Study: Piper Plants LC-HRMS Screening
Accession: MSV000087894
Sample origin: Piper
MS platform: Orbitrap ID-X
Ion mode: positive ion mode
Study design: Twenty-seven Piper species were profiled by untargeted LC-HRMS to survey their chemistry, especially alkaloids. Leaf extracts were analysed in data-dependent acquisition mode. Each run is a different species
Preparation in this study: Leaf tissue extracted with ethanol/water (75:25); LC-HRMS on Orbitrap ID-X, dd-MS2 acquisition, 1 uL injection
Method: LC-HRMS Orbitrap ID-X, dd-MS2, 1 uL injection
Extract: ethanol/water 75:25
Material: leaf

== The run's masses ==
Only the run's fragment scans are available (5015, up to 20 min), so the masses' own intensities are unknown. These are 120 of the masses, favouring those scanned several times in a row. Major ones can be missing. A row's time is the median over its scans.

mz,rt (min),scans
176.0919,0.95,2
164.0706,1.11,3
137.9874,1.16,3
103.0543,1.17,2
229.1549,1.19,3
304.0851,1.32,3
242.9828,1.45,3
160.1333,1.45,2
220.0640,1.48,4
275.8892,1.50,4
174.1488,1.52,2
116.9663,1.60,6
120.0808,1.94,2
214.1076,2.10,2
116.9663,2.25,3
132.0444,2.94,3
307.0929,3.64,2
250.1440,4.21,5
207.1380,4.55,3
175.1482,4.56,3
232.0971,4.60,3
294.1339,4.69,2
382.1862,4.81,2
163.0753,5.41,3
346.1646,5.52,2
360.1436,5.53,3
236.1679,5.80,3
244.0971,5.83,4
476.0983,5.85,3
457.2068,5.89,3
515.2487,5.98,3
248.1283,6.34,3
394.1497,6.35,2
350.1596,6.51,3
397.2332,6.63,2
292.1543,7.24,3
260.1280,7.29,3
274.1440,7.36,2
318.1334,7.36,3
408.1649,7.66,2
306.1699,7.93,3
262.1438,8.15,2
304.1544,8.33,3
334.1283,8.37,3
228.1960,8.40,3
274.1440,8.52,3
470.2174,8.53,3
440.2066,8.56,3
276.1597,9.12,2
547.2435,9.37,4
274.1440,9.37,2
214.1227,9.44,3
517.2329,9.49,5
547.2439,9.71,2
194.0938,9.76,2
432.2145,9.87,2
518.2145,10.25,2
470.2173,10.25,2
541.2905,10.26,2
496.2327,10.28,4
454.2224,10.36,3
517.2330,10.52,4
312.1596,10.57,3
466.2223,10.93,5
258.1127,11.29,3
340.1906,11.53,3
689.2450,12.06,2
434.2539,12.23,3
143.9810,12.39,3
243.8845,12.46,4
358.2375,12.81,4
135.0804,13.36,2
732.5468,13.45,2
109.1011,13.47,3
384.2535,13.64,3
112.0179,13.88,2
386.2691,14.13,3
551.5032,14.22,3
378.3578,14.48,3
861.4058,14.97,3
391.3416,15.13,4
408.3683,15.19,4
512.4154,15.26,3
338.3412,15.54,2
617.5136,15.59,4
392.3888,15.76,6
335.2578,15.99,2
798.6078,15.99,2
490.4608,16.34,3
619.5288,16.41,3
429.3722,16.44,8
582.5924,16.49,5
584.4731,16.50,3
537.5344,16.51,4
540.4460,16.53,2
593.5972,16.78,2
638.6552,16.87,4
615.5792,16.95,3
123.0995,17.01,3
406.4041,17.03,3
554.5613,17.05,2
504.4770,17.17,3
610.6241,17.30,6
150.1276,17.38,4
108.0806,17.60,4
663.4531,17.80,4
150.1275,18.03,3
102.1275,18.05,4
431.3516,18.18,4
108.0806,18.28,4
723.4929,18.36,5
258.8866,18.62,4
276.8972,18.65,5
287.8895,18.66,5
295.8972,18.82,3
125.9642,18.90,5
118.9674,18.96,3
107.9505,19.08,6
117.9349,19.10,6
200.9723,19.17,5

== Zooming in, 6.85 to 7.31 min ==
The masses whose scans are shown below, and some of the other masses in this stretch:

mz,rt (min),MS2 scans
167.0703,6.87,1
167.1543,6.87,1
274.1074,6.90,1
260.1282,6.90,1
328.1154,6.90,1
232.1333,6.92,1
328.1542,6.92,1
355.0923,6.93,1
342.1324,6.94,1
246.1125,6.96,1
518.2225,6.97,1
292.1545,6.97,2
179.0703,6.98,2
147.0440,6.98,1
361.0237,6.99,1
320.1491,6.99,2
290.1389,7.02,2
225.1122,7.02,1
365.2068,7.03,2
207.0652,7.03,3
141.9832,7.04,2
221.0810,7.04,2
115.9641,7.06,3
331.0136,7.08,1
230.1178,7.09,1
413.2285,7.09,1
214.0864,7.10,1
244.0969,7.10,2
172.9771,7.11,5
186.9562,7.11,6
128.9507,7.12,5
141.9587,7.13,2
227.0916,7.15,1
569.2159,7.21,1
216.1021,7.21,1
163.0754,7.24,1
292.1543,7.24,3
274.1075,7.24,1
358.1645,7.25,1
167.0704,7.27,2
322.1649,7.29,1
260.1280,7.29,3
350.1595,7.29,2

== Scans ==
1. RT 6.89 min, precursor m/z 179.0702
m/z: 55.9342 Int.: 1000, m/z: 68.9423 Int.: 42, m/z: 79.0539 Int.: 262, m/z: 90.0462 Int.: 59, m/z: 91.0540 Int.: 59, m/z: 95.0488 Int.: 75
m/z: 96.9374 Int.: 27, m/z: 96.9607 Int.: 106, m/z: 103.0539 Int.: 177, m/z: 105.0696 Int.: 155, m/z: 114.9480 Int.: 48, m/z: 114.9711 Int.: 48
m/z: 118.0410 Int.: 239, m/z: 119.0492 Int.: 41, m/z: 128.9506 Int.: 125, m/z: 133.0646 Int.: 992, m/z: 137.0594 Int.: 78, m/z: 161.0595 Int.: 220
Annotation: C10H11O3+; most likely C10H10O3 as [M+H]+. No structure assigned. A better scan would help confirm this.
Peak formulas, by exact mass:
79.0539 = C6H7+
91.0540 = C7H7+ loss of C3H4O3
95.0488 = C6H7O+ loss of C4H4O2
103.0539 = C8H7+ loss of C2H4O3
105.0696 = C8H9+ loss of C2H2O3
118.0410 = C8H6O+•
119.0492 = C8H7O+ loss of C2H4O2
133.0646 = C9H9O+ loss of CH2O2
137.0594 = C8H9O2+ loss of C2H2O
161.0595 = C10H9O2+ loss of H2O

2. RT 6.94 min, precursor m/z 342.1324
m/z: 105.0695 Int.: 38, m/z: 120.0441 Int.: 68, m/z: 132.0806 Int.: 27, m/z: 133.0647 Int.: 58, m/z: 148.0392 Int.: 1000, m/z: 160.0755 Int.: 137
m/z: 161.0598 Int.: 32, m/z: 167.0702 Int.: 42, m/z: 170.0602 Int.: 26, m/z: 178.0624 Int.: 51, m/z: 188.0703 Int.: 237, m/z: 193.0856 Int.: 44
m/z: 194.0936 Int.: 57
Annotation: Tentative composition C17H21NNaO5+. Another ion of the same compound would help confirm this.
Peak formulas, by exact mass:
120.0441 = C7H6NO+
133.0647 = C9H9O+
148.0392 = C8H6NO2+
160.0755 = C10H10NO+
167.0702 = C9H11O3+
178.0624 = C11H9NNa+
188.0703 = C11H10NO2+
193.0856 = C11H13O3+
194.0936 = C12H13NNa+

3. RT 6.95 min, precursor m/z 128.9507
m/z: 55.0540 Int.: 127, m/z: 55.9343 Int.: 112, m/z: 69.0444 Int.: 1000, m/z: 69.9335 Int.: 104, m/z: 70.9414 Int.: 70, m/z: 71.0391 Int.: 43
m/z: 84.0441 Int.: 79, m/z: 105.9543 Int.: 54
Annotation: Tentative composition C2H3Cl2O2+. This spectrum alone may not be enough to confirm it. Much of the strong signal is not assigned to this ion.

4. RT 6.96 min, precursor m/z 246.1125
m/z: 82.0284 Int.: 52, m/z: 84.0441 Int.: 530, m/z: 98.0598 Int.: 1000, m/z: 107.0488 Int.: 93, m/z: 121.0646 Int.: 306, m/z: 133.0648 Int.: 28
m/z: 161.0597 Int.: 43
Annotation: Composition C14H16NO3+; not identified further.
Peak formulas, by exact mass:
82.0284 = C4H4NO+
84.0441 = C4H6NO+
98.0598 = C5H8NO+
107.0488 = C7H7O+
121.0646 = C8H9O+
161.0597 = C10H9O2+ loss of C4H7NO

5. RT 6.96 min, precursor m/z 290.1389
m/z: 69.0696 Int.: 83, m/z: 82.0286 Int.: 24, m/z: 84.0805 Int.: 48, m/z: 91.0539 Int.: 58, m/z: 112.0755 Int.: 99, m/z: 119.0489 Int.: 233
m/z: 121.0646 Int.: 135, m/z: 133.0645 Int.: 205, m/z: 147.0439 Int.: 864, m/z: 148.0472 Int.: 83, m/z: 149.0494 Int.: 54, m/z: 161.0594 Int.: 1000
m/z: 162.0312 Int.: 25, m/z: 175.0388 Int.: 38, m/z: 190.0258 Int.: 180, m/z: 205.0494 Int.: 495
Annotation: Composition C16H20NO4+; not identified further.
Peak formulas, by exact mass:
69.0696 = C5H9+
84.0805 = C5H10N+
91.0539 = C7H7+
112.0755 = C6H10NO+
119.0489 = C8H7O+
121.0646 = C8H9O+
133.0645 = C9H9O+
147.0439 = C9H7O2+
161.0594 = C10H9O2+
190.0258 = C10H6O4+•
205.0494 = C11H9O4+ loss of C5H11N

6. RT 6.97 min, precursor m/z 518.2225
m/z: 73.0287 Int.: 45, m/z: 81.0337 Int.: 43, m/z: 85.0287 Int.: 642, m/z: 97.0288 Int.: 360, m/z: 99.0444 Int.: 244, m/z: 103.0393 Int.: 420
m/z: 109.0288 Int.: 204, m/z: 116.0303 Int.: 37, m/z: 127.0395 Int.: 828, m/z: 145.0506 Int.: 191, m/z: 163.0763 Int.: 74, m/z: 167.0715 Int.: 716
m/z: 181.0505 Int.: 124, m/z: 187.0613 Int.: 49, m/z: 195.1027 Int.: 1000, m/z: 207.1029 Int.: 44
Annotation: C23H36NO12+; most likely C23H32O12 as [M+NH4]+. No structure assigned. Class: Saccharolipids.
Possible structures for C23H32O12 [M+NH4]+ (probability):
C=CCc1cc(OC)c(OC2OC(COC(=O)CC(C)(O)CC(=O)O)C(O)C(O)C2O)c(OC)c1 (in silico), p=13%
something else, p=87%
Peak formulas, by exact mass:
73.0287 = C3H5O2+
81.0337 = C5H5O+
85.0287 = C4H5O2+
97.0288 = C5H5O2+
99.0444 = C5H7O2+
103.0393 = C4H7O3+
109.0288 = C6H5O2+
127.0395 = C6H7O3+

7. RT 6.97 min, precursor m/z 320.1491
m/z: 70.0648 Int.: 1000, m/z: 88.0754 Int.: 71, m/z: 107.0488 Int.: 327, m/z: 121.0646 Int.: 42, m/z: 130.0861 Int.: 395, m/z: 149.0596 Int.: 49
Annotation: C17H22NO5+; most likely C17H21NO5 as [M+H]+. No structure assigned.
Possible structures for C17H21NO5 [M+H]+ (probability):
CC(=O)Oc1ccc(CCC(=O)N2CCC(OC(C)=O)C2)cc1 (in silico), p=17%
something else, p=83%
Peak formulas, by exact mass:
70.0648 = C4H8N+
88.0754 = C4H10NO+
107.0488 = C7H7O+
121.0646 = C8H9O+
130.0861 = C6H12NO2+
149.0596 = C9H9O2+

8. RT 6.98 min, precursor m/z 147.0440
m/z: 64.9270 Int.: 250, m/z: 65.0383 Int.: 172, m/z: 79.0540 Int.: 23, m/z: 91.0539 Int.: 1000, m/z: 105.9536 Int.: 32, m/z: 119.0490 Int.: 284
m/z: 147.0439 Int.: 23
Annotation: Composition C9H7O2+; not identified further. Possibly formed in the source.
Peak formulas, by exact mass:
65.0383 = C5H5+ loss of C4H2O2
91.0539 = C7H7+ loss of C2O2
119.0490 = C8H7O+ loss of CO
147.0439 = C9H7O2+ precursor

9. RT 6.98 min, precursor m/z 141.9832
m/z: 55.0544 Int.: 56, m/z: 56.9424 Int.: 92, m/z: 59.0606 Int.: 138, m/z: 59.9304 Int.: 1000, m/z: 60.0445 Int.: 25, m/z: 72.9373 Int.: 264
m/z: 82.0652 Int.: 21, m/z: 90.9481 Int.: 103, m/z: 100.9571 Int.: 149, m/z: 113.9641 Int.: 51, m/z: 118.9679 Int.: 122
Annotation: Reads as inorganic or metal-containing ion.

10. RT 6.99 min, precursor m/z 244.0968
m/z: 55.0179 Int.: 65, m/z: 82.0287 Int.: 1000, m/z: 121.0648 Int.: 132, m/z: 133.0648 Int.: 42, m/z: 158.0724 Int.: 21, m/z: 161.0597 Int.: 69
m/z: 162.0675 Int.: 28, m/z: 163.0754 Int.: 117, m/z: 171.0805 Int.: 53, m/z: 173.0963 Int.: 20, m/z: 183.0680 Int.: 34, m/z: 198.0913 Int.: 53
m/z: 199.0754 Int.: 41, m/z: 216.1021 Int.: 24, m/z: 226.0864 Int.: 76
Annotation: C14H14NO3+; most likely C14H13NO3 as [M+H]+. No structure assigned.
Peak formulas, by exact mass:
55.0179 = C3H3O+
82.0287 = C4H4NO+
121.0648 = C8H9O+
133.0648 = C9H9O+
161.0597 = C10H9O2+ loss of C4H5NO
163.0754 = C10H11O2+ loss of C4H3NO
171.0805 = C12H11O+ loss of C2H3NO2
198.0913 = C13H12NO+ loss of CH2O2
199.0754 = C13H11O2+ loss of CH3NO
226.0864 = C14H12NO2+ loss of H2O

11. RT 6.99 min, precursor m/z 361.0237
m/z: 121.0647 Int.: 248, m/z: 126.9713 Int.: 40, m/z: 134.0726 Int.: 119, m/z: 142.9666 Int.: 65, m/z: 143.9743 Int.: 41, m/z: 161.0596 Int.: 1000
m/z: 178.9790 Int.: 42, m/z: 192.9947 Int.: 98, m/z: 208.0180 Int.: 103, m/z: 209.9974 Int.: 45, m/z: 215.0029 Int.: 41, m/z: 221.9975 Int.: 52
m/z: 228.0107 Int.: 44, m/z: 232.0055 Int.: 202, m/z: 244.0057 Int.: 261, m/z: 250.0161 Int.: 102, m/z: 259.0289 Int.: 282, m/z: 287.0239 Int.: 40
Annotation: Reads as calcium adduct ion (CaC16H9N4O4+).

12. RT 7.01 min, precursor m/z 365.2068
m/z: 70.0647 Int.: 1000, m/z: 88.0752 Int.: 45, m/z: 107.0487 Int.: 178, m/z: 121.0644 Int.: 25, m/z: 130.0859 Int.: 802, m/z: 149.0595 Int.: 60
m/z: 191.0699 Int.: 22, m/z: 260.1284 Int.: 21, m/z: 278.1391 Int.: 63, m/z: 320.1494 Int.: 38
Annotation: Tentative formulas, best first: C19H29N2O5+ 0.85. If right, neutral C19H28N2O5, [M+H]+. If C19H29N2O5+: assigned ions: 278.1391 C15H20NO4+, 149.0595 C9H9O2+, 130.0859 C6H12NO2+, 107.0487 C7H7O+, 88.0752 C4H10NO+, 70.0647 C4H8N+. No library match.

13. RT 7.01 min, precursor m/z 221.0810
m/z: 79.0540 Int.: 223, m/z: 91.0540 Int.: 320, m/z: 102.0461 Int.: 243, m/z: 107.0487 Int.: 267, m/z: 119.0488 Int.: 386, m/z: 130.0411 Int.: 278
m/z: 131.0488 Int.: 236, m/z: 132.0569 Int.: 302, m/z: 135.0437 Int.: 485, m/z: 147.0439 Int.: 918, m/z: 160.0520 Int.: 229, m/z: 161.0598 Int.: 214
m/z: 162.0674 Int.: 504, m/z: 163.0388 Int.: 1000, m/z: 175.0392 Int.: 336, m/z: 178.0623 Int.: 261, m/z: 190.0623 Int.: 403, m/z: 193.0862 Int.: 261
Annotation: Composition C12H13O4+; not identified further. Class: Cinnamic acids and derivatives.
Peak formulas, by exact mass:
79.0540 = C6H7+
91.0540 = C7H7+
102.0461 = C8H6+•
107.0487 = C7H7O+
119.0488 = C8H7O+
130.0411 = C9H6O+•
131.0488 = C9H7O+ loss of C3H6O3
132.0569 = C9H8O+•
135.0437 = C8H7O2+ loss of C4H6O2
147.0439 = C9H7O2+ loss of C3H6O2
160.0520 = C10H8O2+•
161.0598 = C10H9O2+ loss of C2H4O2
162.0674 = C10H10O2+•
163.0388 = C9H7O3+ loss of C3H6O
175.0392 = C10H7O3+ loss of C2H6O
178.0623 = C10H10O3+•
190.0623 = C11H10O3+•
193.0862 = C11H13O3+ loss of CO

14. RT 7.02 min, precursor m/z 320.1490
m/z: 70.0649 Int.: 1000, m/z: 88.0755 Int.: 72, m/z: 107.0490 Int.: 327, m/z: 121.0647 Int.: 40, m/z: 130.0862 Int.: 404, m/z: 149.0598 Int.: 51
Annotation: C17H22NO5+; most likely C17H21NO5 as [M+H]+. No structure assigned. Class: Phenol esters.
Possible structures for C17H21NO5 [M+H]+ (probability):
CC(=O)Oc1ccc(CCC(=O)N2CCC(OC(C)=O)C2)cc1 (in silico), p=17%
something else, p=83%
Peak formulas, by exact mass:
70.0649 = C4H8N+
88.0755 = C4H10NO+
107.0490 = C7H7O+
130.0862 = C6H12NO2+
149.0598 = C9H9O2+

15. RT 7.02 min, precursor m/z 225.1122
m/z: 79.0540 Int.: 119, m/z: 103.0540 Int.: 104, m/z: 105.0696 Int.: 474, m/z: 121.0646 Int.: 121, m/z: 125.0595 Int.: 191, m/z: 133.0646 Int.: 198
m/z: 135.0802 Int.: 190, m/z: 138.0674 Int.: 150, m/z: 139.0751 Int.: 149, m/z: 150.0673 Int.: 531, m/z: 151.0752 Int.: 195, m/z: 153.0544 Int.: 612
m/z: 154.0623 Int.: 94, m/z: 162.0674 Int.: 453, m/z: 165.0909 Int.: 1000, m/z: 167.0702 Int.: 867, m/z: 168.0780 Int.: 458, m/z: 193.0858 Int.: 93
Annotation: Composition C12H17O4+; not identified further. Class: Benzene and substituted derivatives.
Possible structures (probability):
1-(2,4,5-trimethoxyphenyl)propane-1,2-diol, COc1cc(OC)c(C(O)C(C)O)cc1OC as [M+H-H2O]+, p=9%
Acoramone, COc1cc(OC)c(OC)cc1CC(C)=O as [M+H]+, p=6%
something else, p=85%
Peak formulas, by exact mass:
79.0540 = C6H7+
103.0540 = C8H7+
105.0696 = C8H9+
121.0646 = C8H9O+
125.0595 = C7H9O2+
133.0646 = C9H9O+ loss of C3H8O3
135.0802 = C9H11O+ loss of C3H6O3
138.0674 = C8H10O2+•
139.0751 = C8H11O2+ loss of C4H6O2
150.0673 = C9H10O2+•
151.0752 = C9H11O2+ loss of C3H6O2
153.0544 = C8H9O3+ loss of C4H8O
162.0674 = C10H10O2+•
165.0909 = C10H13O2+ loss of C2H4O2
167.0702 = C9H11O3+ loss of C3H6O
168.0780 = C9H12O3+•
193.0858 = C11H13O3+ loss of CH4O

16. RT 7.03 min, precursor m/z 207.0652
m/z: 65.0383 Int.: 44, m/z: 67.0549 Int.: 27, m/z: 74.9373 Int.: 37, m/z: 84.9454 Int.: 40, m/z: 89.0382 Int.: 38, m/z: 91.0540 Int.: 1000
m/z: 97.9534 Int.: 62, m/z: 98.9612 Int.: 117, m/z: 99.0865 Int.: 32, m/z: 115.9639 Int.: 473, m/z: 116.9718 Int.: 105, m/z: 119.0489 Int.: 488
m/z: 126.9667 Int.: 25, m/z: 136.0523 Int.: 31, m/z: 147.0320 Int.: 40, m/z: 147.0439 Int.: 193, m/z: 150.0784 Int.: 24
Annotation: Composition C11H11O4+; not identified further.
Peak formulas, by exact mass:
65.0383 = C5H5+
91.0540 = C7H7+
119.0489 = C8H7O+ loss of C3H4O3
147.0439 = C9H7O2+ loss of C2H4O2

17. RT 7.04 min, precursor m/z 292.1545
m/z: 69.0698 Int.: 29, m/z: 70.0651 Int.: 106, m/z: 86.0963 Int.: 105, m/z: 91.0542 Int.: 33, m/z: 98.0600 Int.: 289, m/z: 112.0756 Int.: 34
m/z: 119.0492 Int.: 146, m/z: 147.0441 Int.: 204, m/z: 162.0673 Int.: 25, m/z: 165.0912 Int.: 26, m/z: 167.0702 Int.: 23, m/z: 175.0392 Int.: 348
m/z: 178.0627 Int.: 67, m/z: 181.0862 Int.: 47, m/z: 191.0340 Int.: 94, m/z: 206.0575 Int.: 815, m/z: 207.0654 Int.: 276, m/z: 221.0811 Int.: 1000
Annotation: Composition C16H22NO4+; not identified further. Class: Cinnamic acids and derivatives.
Peak formulas, by exact mass:
70.0651 = C4H8N+
86.0963 = C5H12N+
98.0600 = C5H8NO+
119.0492 = C8H7O+
147.0441 = C9H7O2+
175.0392 = C10H7O3+
181.0862 = C10H13O3+
191.0340 = C10H7O4+
206.0575 = C11H10O4+•
207.0654 = C11H11O4+ loss of C5H11N
221.0811 = C12H13O4+ loss of C4H9N

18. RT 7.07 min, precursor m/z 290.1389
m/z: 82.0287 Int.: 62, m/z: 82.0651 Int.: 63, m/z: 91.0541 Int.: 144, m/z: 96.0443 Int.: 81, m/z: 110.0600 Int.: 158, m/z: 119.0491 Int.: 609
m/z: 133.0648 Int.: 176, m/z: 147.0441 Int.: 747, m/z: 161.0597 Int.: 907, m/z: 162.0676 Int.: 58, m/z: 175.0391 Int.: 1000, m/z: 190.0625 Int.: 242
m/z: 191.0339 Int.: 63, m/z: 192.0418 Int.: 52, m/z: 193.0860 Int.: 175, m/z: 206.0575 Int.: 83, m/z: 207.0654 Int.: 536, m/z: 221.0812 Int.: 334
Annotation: C16H20NO4+; most likely C16H19NO4 as [M+H]+. No structure assigned. Class: Cinnamic acids and derivatives.
Possible structures for C16H19NO4 [M+H]+ (probability):
COc1cc(C=CC(=O)N2C=CCCC2)cc(OC)c1O (in silico), p=16%
something else, p=84%
Peak formulas, by exact mass:
82.0287 = C4H4NO+
82.0651 = C5H8N+
91.0541 = C7H7+
96.0443 = C5H6NO+
110.0600 = C6H8NO+
119.0491 = C8H7O+
133.0648 = C9H9O+
147.0441 = C9H7O2+
161.0597 = C10H9O2+
175.0391 = C10H7O3+
190.0625 = C11H10O3+•
191.0339 = C10H7O4+ loss of C6H13N
193.0860 = C11H13O3+ loss of C5H7NO
207.0654 = C11H11O4+ loss of C5H9N
221.0812 = C12H13O4+ loss of C4H7N

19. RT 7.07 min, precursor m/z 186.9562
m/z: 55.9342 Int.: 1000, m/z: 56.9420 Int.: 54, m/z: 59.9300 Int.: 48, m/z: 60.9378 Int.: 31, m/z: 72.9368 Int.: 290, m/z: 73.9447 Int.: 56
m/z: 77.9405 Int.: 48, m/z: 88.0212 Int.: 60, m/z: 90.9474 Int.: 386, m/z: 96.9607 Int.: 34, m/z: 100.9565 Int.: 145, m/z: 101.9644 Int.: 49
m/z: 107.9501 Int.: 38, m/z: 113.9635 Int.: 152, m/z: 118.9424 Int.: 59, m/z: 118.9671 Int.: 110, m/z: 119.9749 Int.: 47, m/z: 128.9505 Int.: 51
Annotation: Reads as inorganic or metal-containing ion.

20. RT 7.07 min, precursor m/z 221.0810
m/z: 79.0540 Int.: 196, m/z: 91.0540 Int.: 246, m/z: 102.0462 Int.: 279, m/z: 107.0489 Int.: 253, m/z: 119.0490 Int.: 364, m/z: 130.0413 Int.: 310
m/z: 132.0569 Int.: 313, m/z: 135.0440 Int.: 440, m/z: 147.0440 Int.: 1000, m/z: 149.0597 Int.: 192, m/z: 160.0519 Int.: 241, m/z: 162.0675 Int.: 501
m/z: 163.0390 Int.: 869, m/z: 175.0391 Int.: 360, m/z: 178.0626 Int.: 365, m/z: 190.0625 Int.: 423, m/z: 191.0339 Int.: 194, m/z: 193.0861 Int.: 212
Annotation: Composition C12H13O4+; not identified further. Class: Cinnamic acids and derivatives.
Peak formulas, by exact mass:
79.0540 = C6H7+
91.0540 = C7H7+
102.0462 = C8H6+•
107.0489 = C7H7O+
119.0490 = C8H7O+
130.0413 = C9H6O+•
132.0569 = C9H8O+•
135.0440 = C8H7O2+ loss of C4H6O2
147.0440 = C9H7O2+ loss of C3H6O2
149.0597 = C9H9O2+ loss of C3H4O2
160.0519 = C10H8O2+•
162.0675 = C10H10O2+•
163.0390 = C9H7O3+ loss of C3H6O
175.0391 = C10H7O3+ loss of C2H6O
178.0626 = C10H10O3+•
190.0625 = C11H10O3+•
191.0339 = C10H7O4+ loss of C2H6
193.0861 = C11H13O3+ loss of CO

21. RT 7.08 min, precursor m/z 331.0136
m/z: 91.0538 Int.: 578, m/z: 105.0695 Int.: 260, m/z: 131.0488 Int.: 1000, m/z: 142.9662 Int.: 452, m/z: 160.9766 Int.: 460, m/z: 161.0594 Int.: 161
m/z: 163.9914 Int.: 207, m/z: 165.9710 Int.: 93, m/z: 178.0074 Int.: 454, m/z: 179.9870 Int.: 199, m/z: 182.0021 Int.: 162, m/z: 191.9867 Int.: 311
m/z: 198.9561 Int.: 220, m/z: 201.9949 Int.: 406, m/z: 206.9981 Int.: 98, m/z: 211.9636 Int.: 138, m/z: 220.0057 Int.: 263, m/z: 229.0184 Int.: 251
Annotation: Low-mass fragments fit 105.0695 C8H9+, 91.0538 C7H7+. No formula scored well. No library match.

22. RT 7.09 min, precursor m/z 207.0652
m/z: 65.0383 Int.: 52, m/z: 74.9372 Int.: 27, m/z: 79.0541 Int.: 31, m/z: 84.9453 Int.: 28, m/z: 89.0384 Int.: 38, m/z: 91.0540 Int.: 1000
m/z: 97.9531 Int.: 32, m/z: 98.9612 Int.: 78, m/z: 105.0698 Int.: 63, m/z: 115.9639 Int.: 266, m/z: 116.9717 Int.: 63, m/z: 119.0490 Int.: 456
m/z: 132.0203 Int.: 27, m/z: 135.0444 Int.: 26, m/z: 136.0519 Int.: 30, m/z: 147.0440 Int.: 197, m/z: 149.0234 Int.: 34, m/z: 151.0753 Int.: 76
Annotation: C11H12O5, seen as [M+H-H2O]+; assigned to Sinapic acid, COc1cc(C=CC(=O)O)cc(OC)c1O. Class: Cinnamic acids and derivatives.
Possible structures for C11H12O5 [M+H-H2O]+ (probability):
Sinapic acid, COc1cc(C=CC(=O)O)cc(OC)c1O, p=90%
something else, p=10%
Peak formulas, by exact mass:
65.0383 = C5H5+
91.0540 = C7H7+ benzyl/tropylium
105.0698 = C8H9+
119.0490 = C8H7O+ loss of C3H4O3
147.0440 = C9H7O2+ coumaroyl acylium
151.0753 = C9H11O2+ loss of C2O2

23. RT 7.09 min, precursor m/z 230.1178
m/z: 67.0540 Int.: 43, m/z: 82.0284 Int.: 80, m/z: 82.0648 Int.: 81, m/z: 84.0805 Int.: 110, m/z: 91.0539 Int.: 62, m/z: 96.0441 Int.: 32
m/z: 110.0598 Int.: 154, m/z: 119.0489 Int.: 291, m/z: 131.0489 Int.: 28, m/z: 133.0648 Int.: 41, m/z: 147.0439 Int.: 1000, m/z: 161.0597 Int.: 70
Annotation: Composition C14H16NO2+; not identified further. Class: Cinnamic acids and derivatives.
Peak formulas, by exact mass:
67.0540 = C5H7+
82.0284 = C4H4NO+
82.0648 = C5H8N+
84.0805 = C5H10N+
91.0539 = C7H7+
110.0598 = C6H8NO+
119.0489 = C8H7O+
133.0648 = C9H9O+ loss of C5H7NO
147.0439 = C9H7O2+ loss of C5H9N
161.0597 = C10H9O2+ loss of C4H7N

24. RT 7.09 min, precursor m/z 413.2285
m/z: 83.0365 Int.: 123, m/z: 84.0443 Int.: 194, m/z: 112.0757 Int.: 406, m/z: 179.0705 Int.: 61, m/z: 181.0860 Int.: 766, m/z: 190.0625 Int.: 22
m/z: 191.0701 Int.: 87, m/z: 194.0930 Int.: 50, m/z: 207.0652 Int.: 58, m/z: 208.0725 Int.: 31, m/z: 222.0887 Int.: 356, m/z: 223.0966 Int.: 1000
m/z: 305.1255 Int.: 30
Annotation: Tentative composition C20H33N2O7+.
Peak formulas, by exact mass:
84.0443 = C4H6NO+
112.0757 = C6H10NO+
179.0705 = C10H11O3+
181.0860 = C10H13O3+
191.0701 = C11H11O3+
207.0652 = C11H11O4+
222.0887 = C12H14O4+•
223.0966 = C12H15O4+

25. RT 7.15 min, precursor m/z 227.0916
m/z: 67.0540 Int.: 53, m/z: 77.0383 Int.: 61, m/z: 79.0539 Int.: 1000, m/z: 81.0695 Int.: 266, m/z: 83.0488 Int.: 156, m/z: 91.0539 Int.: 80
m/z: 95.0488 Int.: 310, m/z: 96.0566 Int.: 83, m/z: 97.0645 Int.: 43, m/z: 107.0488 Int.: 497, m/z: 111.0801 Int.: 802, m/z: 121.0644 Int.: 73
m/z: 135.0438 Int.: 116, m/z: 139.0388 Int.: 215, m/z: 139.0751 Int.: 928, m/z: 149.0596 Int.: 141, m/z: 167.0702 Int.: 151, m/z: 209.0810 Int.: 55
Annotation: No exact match. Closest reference: 3-(4-methoxy-6-oxopyran-2-yl)butanoic acid, COc1cc(C(C)CC(=O)O)oc(=O)c1 ([M+H]+ 213.0757), shifted by +14.0157 (+CH2). 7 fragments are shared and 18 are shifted. Ion C11H15O5+, neutral C11H14O5. The link is tentative.
Peak formulas, by exact mass:
67.0540 = C5H7+
77.0383 = C6H5+
79.0539 = C6H7+
81.0695 = C6H9+
83.0488 = C5H7O+
91.0539 = C7H7+
95.0488 = C6H7O+
97.0645 = C6H9O+
107.0488 = C7H7O+
111.0801 = C7H11O+
121.0644 = C8H9O+
135.0438 = C8H7O2+ loss of C3H8O3
139.0388 = C7H7O3+ loss of C4H8O2
139.0751 = C8H11O2+ loss of C3H4O3
149.0596 = C9H9O2+ loss of C2H6O3

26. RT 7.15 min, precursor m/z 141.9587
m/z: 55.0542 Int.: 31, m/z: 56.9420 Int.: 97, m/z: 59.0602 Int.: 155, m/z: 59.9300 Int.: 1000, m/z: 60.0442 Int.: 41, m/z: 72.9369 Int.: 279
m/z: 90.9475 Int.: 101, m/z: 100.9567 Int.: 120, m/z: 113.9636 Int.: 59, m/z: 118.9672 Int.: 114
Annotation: Reads as inorganic or metal-containing ion.

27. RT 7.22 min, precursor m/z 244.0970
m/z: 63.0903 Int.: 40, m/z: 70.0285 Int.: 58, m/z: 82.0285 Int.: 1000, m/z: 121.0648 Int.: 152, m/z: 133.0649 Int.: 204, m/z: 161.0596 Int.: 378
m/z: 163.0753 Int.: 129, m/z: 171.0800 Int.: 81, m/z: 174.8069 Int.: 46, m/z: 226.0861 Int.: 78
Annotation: C14H14NO3+; most likely C14H13NO3 as [M+H]+. No structure assigned.
Peak formulas, by exact mass:
70.0285 = C3H4NO+
82.0285 = C4H4NO+
121.0648 = C8H9O+
133.0649 = C9H9O+
161.0596 = C10H9O2+ loss of C4H5NO
163.0753 = C10H11O2+ loss of C4H3NO
171.0800 = C12H11O+ loss of C2H3NO2
226.0861 = C14H12NO2+ loss of H2O

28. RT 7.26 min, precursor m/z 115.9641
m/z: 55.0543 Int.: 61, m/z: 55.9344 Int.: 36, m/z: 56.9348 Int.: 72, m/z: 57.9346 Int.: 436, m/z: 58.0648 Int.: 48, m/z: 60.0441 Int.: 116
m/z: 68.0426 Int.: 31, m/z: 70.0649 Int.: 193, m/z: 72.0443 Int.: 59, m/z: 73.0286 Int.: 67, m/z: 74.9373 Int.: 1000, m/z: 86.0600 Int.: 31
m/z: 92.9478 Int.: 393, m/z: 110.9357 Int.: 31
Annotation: Reads as nickel adduct ion (NiC2H4NO+).

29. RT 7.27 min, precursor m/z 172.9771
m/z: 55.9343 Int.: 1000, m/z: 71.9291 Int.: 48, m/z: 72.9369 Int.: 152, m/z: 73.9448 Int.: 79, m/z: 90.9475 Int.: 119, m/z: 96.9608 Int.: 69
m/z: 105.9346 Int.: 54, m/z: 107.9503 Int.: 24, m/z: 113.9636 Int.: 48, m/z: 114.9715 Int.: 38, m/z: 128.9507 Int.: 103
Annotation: Reads as inorganic or metal-containing ion.

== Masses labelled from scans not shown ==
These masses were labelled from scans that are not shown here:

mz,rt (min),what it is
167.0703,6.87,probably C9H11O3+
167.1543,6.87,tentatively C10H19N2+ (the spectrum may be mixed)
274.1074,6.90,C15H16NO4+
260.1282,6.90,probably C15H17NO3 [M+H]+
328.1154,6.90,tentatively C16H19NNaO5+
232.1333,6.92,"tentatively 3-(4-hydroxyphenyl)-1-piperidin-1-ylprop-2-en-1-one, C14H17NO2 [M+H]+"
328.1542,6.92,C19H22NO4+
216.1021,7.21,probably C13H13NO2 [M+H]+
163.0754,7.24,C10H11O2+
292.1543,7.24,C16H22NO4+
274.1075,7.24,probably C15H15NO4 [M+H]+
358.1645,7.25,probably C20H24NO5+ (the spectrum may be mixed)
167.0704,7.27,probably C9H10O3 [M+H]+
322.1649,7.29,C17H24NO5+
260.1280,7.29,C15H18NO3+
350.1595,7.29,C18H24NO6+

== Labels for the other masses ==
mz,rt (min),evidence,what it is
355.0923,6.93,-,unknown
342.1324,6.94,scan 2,tentatively C17H21NNaO5+
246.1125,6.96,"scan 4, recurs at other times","C14H16NO3+ (perhaps background, or a peak's tail)"
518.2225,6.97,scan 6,probably C23H32O12 [M+NH4]+
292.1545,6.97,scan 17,C16H22NO4+
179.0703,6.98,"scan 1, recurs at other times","probably C10H10O3 [M+H]+ (perhaps background, or a peak's tail)"
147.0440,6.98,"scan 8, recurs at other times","C9H7O2+ (perhaps background, or a peak's tail)"
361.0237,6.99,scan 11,probably a calcium adduct ion
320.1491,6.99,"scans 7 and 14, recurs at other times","probably C17H21NO5 [M+H]+ (perhaps background, or a peak's tail)"
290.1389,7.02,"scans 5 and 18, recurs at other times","probably C16H19NO4 [M+H]+ (perhaps background, or a peak's tail)"
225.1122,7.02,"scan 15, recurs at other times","C12H17O4+ (perhaps background, or a peak's tail)"
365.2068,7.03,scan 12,unknown
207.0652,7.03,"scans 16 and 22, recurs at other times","Sinapic acid, C11H12O5 [M+H-H2O]+ (perhaps background, or a peak's tail)"
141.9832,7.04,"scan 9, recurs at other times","probably an inorganic or metal-containing ion (perhaps background, or a peak's tail)"
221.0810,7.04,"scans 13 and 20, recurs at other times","C12H13O4+ (perhaps background, or a peak's tail)"
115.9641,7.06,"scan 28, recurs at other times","probably a nickel adduct ion (perhaps background, or a peak's tail)"
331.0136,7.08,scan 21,unknown
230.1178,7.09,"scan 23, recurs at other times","C14H16NO2+ (perhaps background, or a peak's tail)"
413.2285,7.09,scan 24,tentatively C20H33N2O7+
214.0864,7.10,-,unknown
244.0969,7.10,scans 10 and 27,probably C14H13NO3 [M+H]+
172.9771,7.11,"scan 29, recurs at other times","probably an inorganic or metal-containing ion (perhaps background, or a peak's tail)"
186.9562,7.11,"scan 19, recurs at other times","probably an inorganic or metal-containing ion (perhaps background, or a peak's tail)"
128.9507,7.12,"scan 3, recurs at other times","tentatively C2H3Cl2O2+ (the spectrum may be mixed) (perhaps background, or a peak's tail)"
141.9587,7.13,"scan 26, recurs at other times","probably an inorganic or metal-containing ion (perhaps background, or a peak's tail)"
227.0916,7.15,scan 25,probably C11H14O5 [M+H]+
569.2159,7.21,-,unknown